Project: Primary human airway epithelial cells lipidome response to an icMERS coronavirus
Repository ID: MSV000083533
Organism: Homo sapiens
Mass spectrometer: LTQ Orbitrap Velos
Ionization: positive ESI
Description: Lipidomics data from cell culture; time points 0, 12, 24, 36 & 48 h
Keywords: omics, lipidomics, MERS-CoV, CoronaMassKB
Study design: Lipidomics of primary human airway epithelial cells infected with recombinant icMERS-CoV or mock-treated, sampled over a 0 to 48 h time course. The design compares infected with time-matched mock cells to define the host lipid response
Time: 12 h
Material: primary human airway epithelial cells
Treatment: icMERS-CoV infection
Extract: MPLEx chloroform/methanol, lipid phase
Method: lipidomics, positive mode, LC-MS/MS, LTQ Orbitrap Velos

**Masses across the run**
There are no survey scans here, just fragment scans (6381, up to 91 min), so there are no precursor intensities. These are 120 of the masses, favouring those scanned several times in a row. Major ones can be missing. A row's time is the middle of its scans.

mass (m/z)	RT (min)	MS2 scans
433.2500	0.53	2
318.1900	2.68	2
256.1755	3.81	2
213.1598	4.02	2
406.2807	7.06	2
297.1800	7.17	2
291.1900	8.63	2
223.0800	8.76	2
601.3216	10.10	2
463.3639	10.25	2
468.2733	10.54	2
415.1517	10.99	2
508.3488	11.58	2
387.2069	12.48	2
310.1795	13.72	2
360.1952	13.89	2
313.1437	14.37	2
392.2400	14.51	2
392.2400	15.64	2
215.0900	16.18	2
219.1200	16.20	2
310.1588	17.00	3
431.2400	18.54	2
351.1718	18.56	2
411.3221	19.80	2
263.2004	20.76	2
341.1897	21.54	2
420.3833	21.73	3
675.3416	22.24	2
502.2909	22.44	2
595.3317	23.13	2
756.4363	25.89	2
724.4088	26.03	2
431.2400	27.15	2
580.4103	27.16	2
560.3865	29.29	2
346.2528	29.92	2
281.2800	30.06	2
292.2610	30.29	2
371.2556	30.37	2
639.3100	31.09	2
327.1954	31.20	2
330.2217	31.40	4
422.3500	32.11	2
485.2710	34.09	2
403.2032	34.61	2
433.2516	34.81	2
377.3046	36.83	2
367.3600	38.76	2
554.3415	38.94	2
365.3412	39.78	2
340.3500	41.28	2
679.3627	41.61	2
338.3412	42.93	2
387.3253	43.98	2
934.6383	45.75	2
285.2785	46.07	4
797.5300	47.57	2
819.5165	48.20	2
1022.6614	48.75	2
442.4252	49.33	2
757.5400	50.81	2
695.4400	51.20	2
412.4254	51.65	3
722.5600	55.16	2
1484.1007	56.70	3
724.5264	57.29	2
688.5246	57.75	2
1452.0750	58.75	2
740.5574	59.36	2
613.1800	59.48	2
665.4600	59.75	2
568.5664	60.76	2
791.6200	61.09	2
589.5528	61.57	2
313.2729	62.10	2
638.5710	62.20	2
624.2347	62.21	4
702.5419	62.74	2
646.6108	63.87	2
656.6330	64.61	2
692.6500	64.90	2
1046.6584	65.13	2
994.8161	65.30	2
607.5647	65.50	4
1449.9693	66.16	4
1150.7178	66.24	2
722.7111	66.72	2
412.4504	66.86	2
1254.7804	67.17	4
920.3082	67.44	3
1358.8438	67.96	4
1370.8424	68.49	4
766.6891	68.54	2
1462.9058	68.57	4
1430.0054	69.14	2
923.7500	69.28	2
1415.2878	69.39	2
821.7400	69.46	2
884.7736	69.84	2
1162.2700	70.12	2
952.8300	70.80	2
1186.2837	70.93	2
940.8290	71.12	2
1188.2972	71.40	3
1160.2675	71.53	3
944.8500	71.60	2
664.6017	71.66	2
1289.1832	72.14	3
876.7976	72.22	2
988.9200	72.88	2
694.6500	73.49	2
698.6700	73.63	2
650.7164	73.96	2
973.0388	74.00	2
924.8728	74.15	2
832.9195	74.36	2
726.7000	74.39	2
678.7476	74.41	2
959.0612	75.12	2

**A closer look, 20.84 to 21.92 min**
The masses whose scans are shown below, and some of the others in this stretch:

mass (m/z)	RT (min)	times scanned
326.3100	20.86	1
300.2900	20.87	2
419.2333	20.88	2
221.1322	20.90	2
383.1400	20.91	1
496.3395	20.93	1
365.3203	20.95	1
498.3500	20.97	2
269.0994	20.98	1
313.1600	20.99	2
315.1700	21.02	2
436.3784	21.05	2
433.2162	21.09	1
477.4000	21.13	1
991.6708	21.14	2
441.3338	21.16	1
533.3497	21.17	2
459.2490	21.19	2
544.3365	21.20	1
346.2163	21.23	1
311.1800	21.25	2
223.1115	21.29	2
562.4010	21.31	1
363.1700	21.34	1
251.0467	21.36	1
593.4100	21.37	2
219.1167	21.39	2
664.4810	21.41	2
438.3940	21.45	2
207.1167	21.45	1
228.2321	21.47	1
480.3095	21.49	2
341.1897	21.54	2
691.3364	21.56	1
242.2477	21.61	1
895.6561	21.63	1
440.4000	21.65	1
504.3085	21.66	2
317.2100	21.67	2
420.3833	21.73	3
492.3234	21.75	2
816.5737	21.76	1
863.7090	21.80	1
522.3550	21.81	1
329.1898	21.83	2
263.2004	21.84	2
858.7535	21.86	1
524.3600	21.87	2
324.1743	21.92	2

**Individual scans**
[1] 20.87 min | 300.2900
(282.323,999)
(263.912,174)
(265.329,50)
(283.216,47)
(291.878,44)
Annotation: Composition C18H38NO2+; not identified further. Some main peaks are unassigned, so the spectrum may be mixed.

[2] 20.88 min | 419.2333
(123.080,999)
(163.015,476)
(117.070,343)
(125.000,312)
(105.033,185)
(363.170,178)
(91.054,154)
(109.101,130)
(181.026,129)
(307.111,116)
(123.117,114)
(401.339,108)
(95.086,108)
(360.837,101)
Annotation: Precursor loses C4H8 to 363.170. Fragments with one fitting formula: 123.117 C9H15+, 117.070 C9H9+, 109.101 C8H13+, 95.086 C7H11+, 91.054 C7H7+. Formula candidates: C24H36O4P+ 0.12.

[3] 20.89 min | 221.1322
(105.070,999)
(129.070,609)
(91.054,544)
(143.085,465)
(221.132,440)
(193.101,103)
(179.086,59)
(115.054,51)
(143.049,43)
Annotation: Composition C17H17+; not identified further. Estimated probability 1.00.
Peaks: 91.054: C7H7+ | 105.070: C8H9+ | 115.054: C9H7+ | 129.070: C10H9+ (loss of C7H8) | 143.085: C11H11+ (loss of C6H6) | 179.086: C14H11+ (loss of C3H6) | 193.101: C15H13+ (loss of C2H4) | 221.132: precursor

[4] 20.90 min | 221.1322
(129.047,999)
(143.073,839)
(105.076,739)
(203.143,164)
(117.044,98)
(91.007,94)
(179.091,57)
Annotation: Composition C17H17+; not identified further. This scan alone may not settle the call. Some main peaks are unassigned, so the spectrum may be mixed.

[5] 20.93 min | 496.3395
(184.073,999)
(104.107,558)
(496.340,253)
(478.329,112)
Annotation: lysophosphatidylcholine; LPC 16:0; C24H50NO7P; [M+H]+. The spectrum gives chain length, not branching or attachment site.
Peaks: 104.107: C5H14NO+ | 184.073: C5H15NO4P+ | 478.329: C24H49NO6P+ (loss of H2O) | 496.340: precursor

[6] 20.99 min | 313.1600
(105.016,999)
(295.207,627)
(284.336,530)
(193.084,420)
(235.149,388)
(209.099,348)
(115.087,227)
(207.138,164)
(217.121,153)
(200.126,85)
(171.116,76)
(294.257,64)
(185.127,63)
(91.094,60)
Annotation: Composition C23H21O+; not identified further. This scan alone may not settle the call. Some main peaks are unassigned, so the spectrum may be mixed.

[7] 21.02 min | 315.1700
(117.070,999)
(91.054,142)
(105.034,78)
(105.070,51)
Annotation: Fragments with one fitting formula: 117.070 C9H9+, 105.070 C8H9+, 91.054 C7H7+.

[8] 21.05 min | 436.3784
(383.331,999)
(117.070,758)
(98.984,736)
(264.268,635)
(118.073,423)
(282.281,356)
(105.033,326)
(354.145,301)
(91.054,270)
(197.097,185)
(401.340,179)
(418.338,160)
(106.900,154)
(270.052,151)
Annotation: Tentative composition C27H50NO3+. This scan alone may not settle the call. Estimated probability 0.67.
Peaks: 91.054: C7H7+ | 105.033: C7H5O+ | 117.070: C9H9+ | 264.268: C18H34N+ | 282.281: C18H36NO+ | 383.331: C27H43O+ (loss of 2 H2O + NH3) | 401.340: C27H45O2+ (loss of H2O + NH3)

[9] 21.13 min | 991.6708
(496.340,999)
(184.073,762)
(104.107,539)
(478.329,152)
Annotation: Composition C48H101N2O14P2+; not identified further. Estimated probability 0.99.
Peaks: 104.107: C5H14NO+ | 184.073: C5H15NO4P+

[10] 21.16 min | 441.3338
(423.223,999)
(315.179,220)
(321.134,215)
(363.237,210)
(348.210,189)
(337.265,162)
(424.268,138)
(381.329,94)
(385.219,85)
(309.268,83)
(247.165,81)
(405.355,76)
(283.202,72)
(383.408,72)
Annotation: Tentative composition C27H46NaO3+. This ion alone may not settle the call.

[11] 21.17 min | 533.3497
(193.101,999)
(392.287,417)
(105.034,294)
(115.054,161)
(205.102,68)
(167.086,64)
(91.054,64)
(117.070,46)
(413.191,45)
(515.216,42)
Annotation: Fragments with one fitting formula: 115.054 C9H7+, 91.054 C7H7+.

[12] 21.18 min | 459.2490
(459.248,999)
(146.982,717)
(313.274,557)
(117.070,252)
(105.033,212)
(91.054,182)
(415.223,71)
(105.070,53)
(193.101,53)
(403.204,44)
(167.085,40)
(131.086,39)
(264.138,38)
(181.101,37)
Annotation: Tentative composition C21H41NaO7P+. This scan alone may not settle the call. Estimated probability 0.54.
Peaks: 91.054: C7H7+ | 105.033: C7H5O+ | 105.070: C8H9+ | 117.070: C9H9+ | 131.086: C10H11+ | 146.982: C2H5NaO4P+ | 167.085: C13H11+ | 181.101: C14H13+ | 193.101: C15H13+ | 313.274: C19H37O3+ | 459.248: precursor
Structure candidates for C21H41O7P [M+Na]+, most likely first: 0.11 C=COP(=O)(O)OCC(O)COC(=O)CCCCCCCCCCCCCCC | 0.04 CCCCCCCCCCCCCCCC(=O)OCC(O)COP1(=O)OCCO1 (in silico) | 0.85 none of these

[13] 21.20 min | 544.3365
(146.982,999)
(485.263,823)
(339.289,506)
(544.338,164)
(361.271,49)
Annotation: Ion C26H52NNaO7P+, likely [M+Na]+ of C26H52NO7P; structure open. Estimated probability 0.99.
Peaks: 146.982: C2H5NaO4P+ | 339.289: C21H39O3+ | 361.271: C21H38NaO3+ | 485.263: C23H43NaO7P+ (loss of C3H9N) | 544.338: precursor

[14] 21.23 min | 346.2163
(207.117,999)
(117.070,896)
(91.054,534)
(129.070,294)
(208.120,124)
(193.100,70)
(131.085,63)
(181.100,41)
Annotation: Tentative composition C24H28NO+. Estimated probability 0.60.
Peaks: 91.054: C7H7+ | 117.070: C9H9+ | 129.070: C10H9+ | 131.085: C10H11+ | 181.100: C14H13+ | 193.100: C15H13+ | 207.117: C16H15+

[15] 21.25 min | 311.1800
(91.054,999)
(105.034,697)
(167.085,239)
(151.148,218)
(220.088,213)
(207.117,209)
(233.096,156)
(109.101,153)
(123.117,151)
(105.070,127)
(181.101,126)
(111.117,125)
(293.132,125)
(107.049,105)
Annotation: Fragments with one fitting formula: 151.148 C11H19+, 123.117 C9H15+, 111.117 C8H15+, 109.101 C8H13+, 105.070 C8H9+, 91.054 C7H7+. Formula candidates: C21H24FO+ 0.41.

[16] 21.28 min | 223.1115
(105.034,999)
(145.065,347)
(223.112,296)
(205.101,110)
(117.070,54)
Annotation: Ion C16H15O+, likely [M+H]+ of C16H14O; structure open. Estimated probability 0.89.
Peaks: 105.034: C7H5O+ | 117.070: C9H9+ | 145.065: C10H9O+ (loss of C6H6) | 205.101: C16H13+ (loss of H2O) | 223.112: precursor

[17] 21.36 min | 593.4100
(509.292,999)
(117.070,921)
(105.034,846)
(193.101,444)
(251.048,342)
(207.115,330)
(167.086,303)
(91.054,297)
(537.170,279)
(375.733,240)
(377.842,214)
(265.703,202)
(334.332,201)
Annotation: Fragments with one fitting formula: 117.070 C9H9+, 91.054 C7H7+.

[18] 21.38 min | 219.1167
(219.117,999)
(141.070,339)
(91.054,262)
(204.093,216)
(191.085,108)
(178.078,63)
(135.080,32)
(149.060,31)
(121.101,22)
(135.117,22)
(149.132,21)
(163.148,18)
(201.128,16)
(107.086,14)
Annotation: Tentative composition C17H15+. Estimated probability 0.51.
Peaks: 91.054: C7H7+ | 141.070: C11H9+ (loss of C6H6) | 178.078: C14H10+• | 191.085: C15H11+ (loss of C2H4) | 204.093: C16H12+• | 219.117: precursor

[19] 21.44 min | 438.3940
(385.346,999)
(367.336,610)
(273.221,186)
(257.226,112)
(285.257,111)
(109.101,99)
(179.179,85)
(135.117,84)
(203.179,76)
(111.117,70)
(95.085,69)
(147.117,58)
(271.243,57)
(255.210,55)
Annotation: Ion C27H52NO3+, likely [M+NH4]+ of C27H48O3; structure open. Estimated probability 0.80.
Peaks: 95.085: C7H11+ | 109.101: C8H13+ | 111.117: C8H15+ | 135.117: C10H15+ | 147.117: C11H15+ | 179.179: C13H23+ | 203.179: C15H23+ | 367.336: C27H43+ | 385.346: C27H45O+ (loss of 2 H2O + NH3)
Structure candidates for C27H48O3 [M+NH4]+, most likely first: 0.07 Cholestane-3,5,6-triol, CC(C)CCCC(C)C1CCC2C3CC(O)C4(O)CC(O)CCC4(C)C3CCC12C | 0.04 5beta-Cholestane-3beta,7alpha,25-triol, CC(CCCC(C)(C)O)C1CCC2C3C(O)CC4CC(O)CCC4(C)C3CCC12C | 0.04 5beta-cholestane-3alpha,7alpha,12alpha-triol, CC(C)CCCC(C)C1CCC2C3C(O)CC4CC(O)CCC4(C)C3CC(O)C12C | 0.85 none of these

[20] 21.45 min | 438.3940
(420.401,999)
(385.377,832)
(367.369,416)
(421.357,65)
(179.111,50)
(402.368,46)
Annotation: Composition C27H52NO3+; not identified further. This scan alone may not settle the call. Some main peaks are unassigned, so the spectrum may be mixed.

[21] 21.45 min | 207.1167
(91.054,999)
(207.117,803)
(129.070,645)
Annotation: Composition C16H15+; not identified further. Estimated probability 0.99.
Peaks: 91.054: C7H7+ | 129.070: C10H9+ (loss of C6H6) | 207.117: precursor

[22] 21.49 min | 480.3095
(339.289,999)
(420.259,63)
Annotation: Fragments are those of a lysophosphatidylethanolamine. Mass fits LPE 18:1, C23H46NO7P, as [M+H]+. The chain is known only by its carbons and double bonds.
Peaks: 339.289: C21H39O3+

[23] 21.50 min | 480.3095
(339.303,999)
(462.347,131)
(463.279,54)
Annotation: Probably LPE 18:1, C23H46NO7P, as [M+H]+. This scan alone may not settle the call. Estimated probability 0.81.

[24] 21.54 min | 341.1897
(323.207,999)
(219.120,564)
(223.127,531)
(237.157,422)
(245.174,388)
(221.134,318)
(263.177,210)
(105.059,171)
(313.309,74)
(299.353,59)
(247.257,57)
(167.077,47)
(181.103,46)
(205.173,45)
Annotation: Tentative composition C25H25O+. This scan alone may not settle the call. Some main peaks are unassigned, so the spectrum may be mixed.

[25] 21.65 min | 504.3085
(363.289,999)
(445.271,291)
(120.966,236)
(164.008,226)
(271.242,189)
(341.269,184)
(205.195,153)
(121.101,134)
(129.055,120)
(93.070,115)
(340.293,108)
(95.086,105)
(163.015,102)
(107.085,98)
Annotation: Lipid: LPE 20:3 (C25H46NO7P, [M+H]+).
Peaks: 93.070: C7H9+ | 95.086: C7H11+ | 107.085: C8H11+ | 121.101: C9H13+ | 129.055: C6H9O3+ | 163.015: C5H8O4P+ | 205.195: C15H25+ | 271.242: C20H31+ | 341.269: C20H37O4+ | 363.289: C23H39O3+ | 445.271: C23H42O6P+ (loss of C2H5NO)

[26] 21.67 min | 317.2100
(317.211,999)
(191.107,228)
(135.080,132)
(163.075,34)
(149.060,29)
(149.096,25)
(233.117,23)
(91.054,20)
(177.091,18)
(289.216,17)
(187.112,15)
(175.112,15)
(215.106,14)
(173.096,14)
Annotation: Composition C20H29O3+; not identified further. Estimated probability 0.99.
Peaks: 91.054: C7H7+ | 135.080: C9H11O+ | 149.060: C9H9O2+ | 149.096: C10H13O+ | 163.075: C10H11O2+ | 173.096: C12H13O+ | 175.112: C12H15O+ | 177.091: C11H13O2+ | 187.112: C13H15O+ | 191.107: C12H15O2+ | 215.106: C14H15O2+ | 233.117: C14H17O3+ (loss of C6H12) | 289.216: C19H29O2+ (loss of CO) | 317.211: precursor

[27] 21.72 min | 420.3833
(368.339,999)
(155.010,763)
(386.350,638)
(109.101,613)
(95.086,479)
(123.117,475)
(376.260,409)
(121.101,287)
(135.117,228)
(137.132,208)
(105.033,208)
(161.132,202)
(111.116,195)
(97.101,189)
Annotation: Tentative composition C27H50NO2+. Estimated probability 0.86.
Peaks: 95.086: C7H11+ | 97.101: C7H13+ | 105.033: C7H5O+ | 109.101: C8H13+ | 111.116: C8H15+ | 121.101: C9H13+ | 123.117: C9H15+ | 135.117: C10H15+ | 137.132: C10H17+ | 161.132: C12H17+

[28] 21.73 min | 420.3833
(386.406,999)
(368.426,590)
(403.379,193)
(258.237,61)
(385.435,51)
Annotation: Tentative composition C27H50NO2+. Some main peaks are unassigned, so the spectrum may be mixed.

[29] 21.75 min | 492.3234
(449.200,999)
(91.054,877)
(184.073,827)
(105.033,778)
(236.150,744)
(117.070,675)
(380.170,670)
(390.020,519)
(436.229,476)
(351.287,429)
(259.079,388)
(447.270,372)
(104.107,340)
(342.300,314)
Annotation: Fragments with one fitting formula: 117.070 C9H9+, 104.107 C5H14NO+, 91.054 C7H7+.

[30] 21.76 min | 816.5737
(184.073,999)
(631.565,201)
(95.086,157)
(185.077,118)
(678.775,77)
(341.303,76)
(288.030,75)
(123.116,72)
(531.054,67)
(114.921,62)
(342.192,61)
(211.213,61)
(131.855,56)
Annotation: Ion C44H83NO10P+, likely [M+H]+ of C44H82NO10P; structure open. Estimated probability 0.95. Class: Glycerophospholipids.
Peaks: 95.086: C7H11+ | 123.116: C9H15+ | 184.073: C5H15NO4P+ | 342.192: C17H28NO6+ | 631.565: C41H75O4+

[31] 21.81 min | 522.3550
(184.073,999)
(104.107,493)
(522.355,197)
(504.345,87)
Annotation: LPC 18:1, C26H52NO7P, [M+H]+; lysophosphatidylcholine by its class-specific fragments.
Peaks: 104.107: C5H14NO+ | 184.073: C5H15NO4P+ | 504.345: C26H51NO6P+ (loss of H2O) | 522.355: precursor

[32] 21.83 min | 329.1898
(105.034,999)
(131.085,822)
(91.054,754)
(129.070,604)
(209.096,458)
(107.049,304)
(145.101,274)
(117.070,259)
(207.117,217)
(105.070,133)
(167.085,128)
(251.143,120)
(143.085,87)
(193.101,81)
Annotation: Ion C24H25O+, likely [M+H]+ of C24H24O; structure open. Estimated probability 0.94.
Peaks: 91.054: C7H7+ | 105.034: C7H5O+ | 105.070: C8H9+ | 107.049: C7H7O+ | 117.070: C9H9+ | 129.070: C10H9+ | 131.085: C10H11+ | 143.085: C11H11+ | 145.101: C11H13+ | 167.085: C13H11+ | 193.101: C15H13+ | 207.117: C16H15+ | 209.096: C15H13O+ | 251.143: C18H19O+ (loss of C6H6)

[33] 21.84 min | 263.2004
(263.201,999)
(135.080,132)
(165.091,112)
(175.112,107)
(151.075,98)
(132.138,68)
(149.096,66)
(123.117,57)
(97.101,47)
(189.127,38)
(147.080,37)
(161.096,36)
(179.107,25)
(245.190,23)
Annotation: Composition C17H27O2+; not identified further. Estimated probability 0.99.
Peaks: 97.101: C7H13+ | 123.117: C9H15+ | 135.080: C9H11O+ | 147.080: C10H11O+ | 149.096: C10H13O+ | 151.075: C9H11O2+ | 161.096: C11H13O+ | 165.091: C10H13O2+ (loss of C7H14) | 175.112: C12H15O+ (loss of C5H12O) | 179.107: C11H15O2+ (loss of C6H12) | 189.127: C13H17O+ (loss of C4H10O) | 245.190: C17H25O+ (loss of H2O) | 263.201: precursor

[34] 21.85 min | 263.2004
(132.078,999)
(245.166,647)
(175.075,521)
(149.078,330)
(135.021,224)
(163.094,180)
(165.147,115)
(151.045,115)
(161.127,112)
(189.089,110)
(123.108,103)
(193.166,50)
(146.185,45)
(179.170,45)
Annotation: Composition C17H27O2+; not identified further. This scan alone may not settle the call. Some main peaks are unassigned, so the spectrum may be mixed.

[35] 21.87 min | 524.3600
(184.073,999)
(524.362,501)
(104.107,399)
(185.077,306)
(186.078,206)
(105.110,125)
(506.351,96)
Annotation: Tentative composition C26H53NO7P+. The selected precursor is its M+2 isotope peak. Estimated probability 0.76.

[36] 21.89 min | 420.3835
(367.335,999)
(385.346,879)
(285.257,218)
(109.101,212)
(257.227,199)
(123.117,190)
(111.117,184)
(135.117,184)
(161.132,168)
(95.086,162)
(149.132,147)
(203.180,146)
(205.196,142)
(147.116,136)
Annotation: Ion C27H50NO2+, likely [M+NH4]+ of C27H46O2; structure open. Estimated probability 0.75.
Peaks: 95.086: C7H11+ | 109.101: C8H13+ | 111.117: C8H15+ | 123.117: C9H15+ | 135.117: C10H15+ | 147.116: C11H15+ | 149.132: C11H17+ | 161.132: C12H17+ | 203.180: C15H23+ | 205.196: C15H25+ | 367.335: C27H43+ (loss of 2 H2O + NH3) | 385.346: C27H45O+ (loss of H2O + NH3)
Structure candidates for C27H46O2 [M+NH4]+, most likely first: 0.28 25-Hydroxycholesterol, CC(CCCC(C)(C)O)C1CCC2C3CC=C4CC(O)CCC4(C)C3CCC12C | 0.15 cholest-5-ene-3beta,24-diol, CC(C)C(O)CCC(C)C1CCC2C3CC=C4CC(O)CCC4(C)C3CCC12C | 0.03 20S-Hydroxycholesterol, CC(C)CCCC(C)(O)C1CCC2C3CC=C4CC(O)CCC4(C)C3CCC21C | 0.54 none of these

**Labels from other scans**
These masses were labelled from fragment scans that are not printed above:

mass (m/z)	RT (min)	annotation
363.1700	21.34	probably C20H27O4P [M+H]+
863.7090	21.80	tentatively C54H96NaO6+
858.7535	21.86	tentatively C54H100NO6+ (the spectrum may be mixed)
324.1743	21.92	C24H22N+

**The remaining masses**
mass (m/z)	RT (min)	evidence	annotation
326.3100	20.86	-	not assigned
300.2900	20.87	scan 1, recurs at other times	probably C18H38NO2+ (the spectrum may be mixed) (perhaps background, or a peak's tail)
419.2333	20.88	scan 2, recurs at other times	not assigned (perhaps background, or a peak's tail)
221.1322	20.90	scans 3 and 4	C17H17+
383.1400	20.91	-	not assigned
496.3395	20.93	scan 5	LPC 16:0, C24H50NO7P [M+H]+
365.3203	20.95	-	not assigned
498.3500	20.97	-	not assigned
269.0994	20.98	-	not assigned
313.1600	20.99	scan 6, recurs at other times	probably C23H21O+ (the spectrum may be mixed) (perhaps background, or a peak's tail)
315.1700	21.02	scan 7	not assigned
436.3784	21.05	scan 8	tentatively C27H50NO3+
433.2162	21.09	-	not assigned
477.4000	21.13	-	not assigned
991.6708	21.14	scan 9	C48H101N2O14P2+
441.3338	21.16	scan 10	tentatively C27H46NaO3+
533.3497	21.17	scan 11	not assigned
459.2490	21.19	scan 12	tentatively C21H41NaO7P+
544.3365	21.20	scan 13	probably C26H52NO7P [M+Na]+
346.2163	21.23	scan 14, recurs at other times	tentatively C24H28NO+ (perhaps background, or a peak's tail)
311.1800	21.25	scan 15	not assigned
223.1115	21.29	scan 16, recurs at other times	probably C16H14O [M+H]+ (perhaps background, or a peak's tail)
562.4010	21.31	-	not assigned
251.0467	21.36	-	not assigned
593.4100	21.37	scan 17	not assigned
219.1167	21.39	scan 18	tentatively C17H15+
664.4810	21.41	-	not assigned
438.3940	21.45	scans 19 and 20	probably C27H48O3 [M+NH4]+
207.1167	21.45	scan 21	C16H15+
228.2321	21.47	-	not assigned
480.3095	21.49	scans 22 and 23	LPE 18:1, C23H46NO7P [M+H]+
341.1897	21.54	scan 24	tentatively C25H25O+ (the spectrum may be mixed)
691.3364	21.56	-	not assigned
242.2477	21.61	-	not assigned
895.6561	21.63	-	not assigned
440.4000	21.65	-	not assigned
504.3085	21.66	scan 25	LPE 20:3, C25H46NO7P [M+H]+
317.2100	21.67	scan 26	C20H29O3+
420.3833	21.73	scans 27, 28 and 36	probably C27H46O2 [M+NH4]+
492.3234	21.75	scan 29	not assigned
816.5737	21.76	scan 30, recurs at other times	probably C44H82NO10P [M+H]+ (perhaps background, or a peak's tail)
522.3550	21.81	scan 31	LPC 18:1, C26H52NO7P [M+H]+
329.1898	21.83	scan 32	probably C24H24O [M+H]+
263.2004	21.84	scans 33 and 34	C17H27O2+
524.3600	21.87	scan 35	perhaps an isotope peak of C26H53NO7P+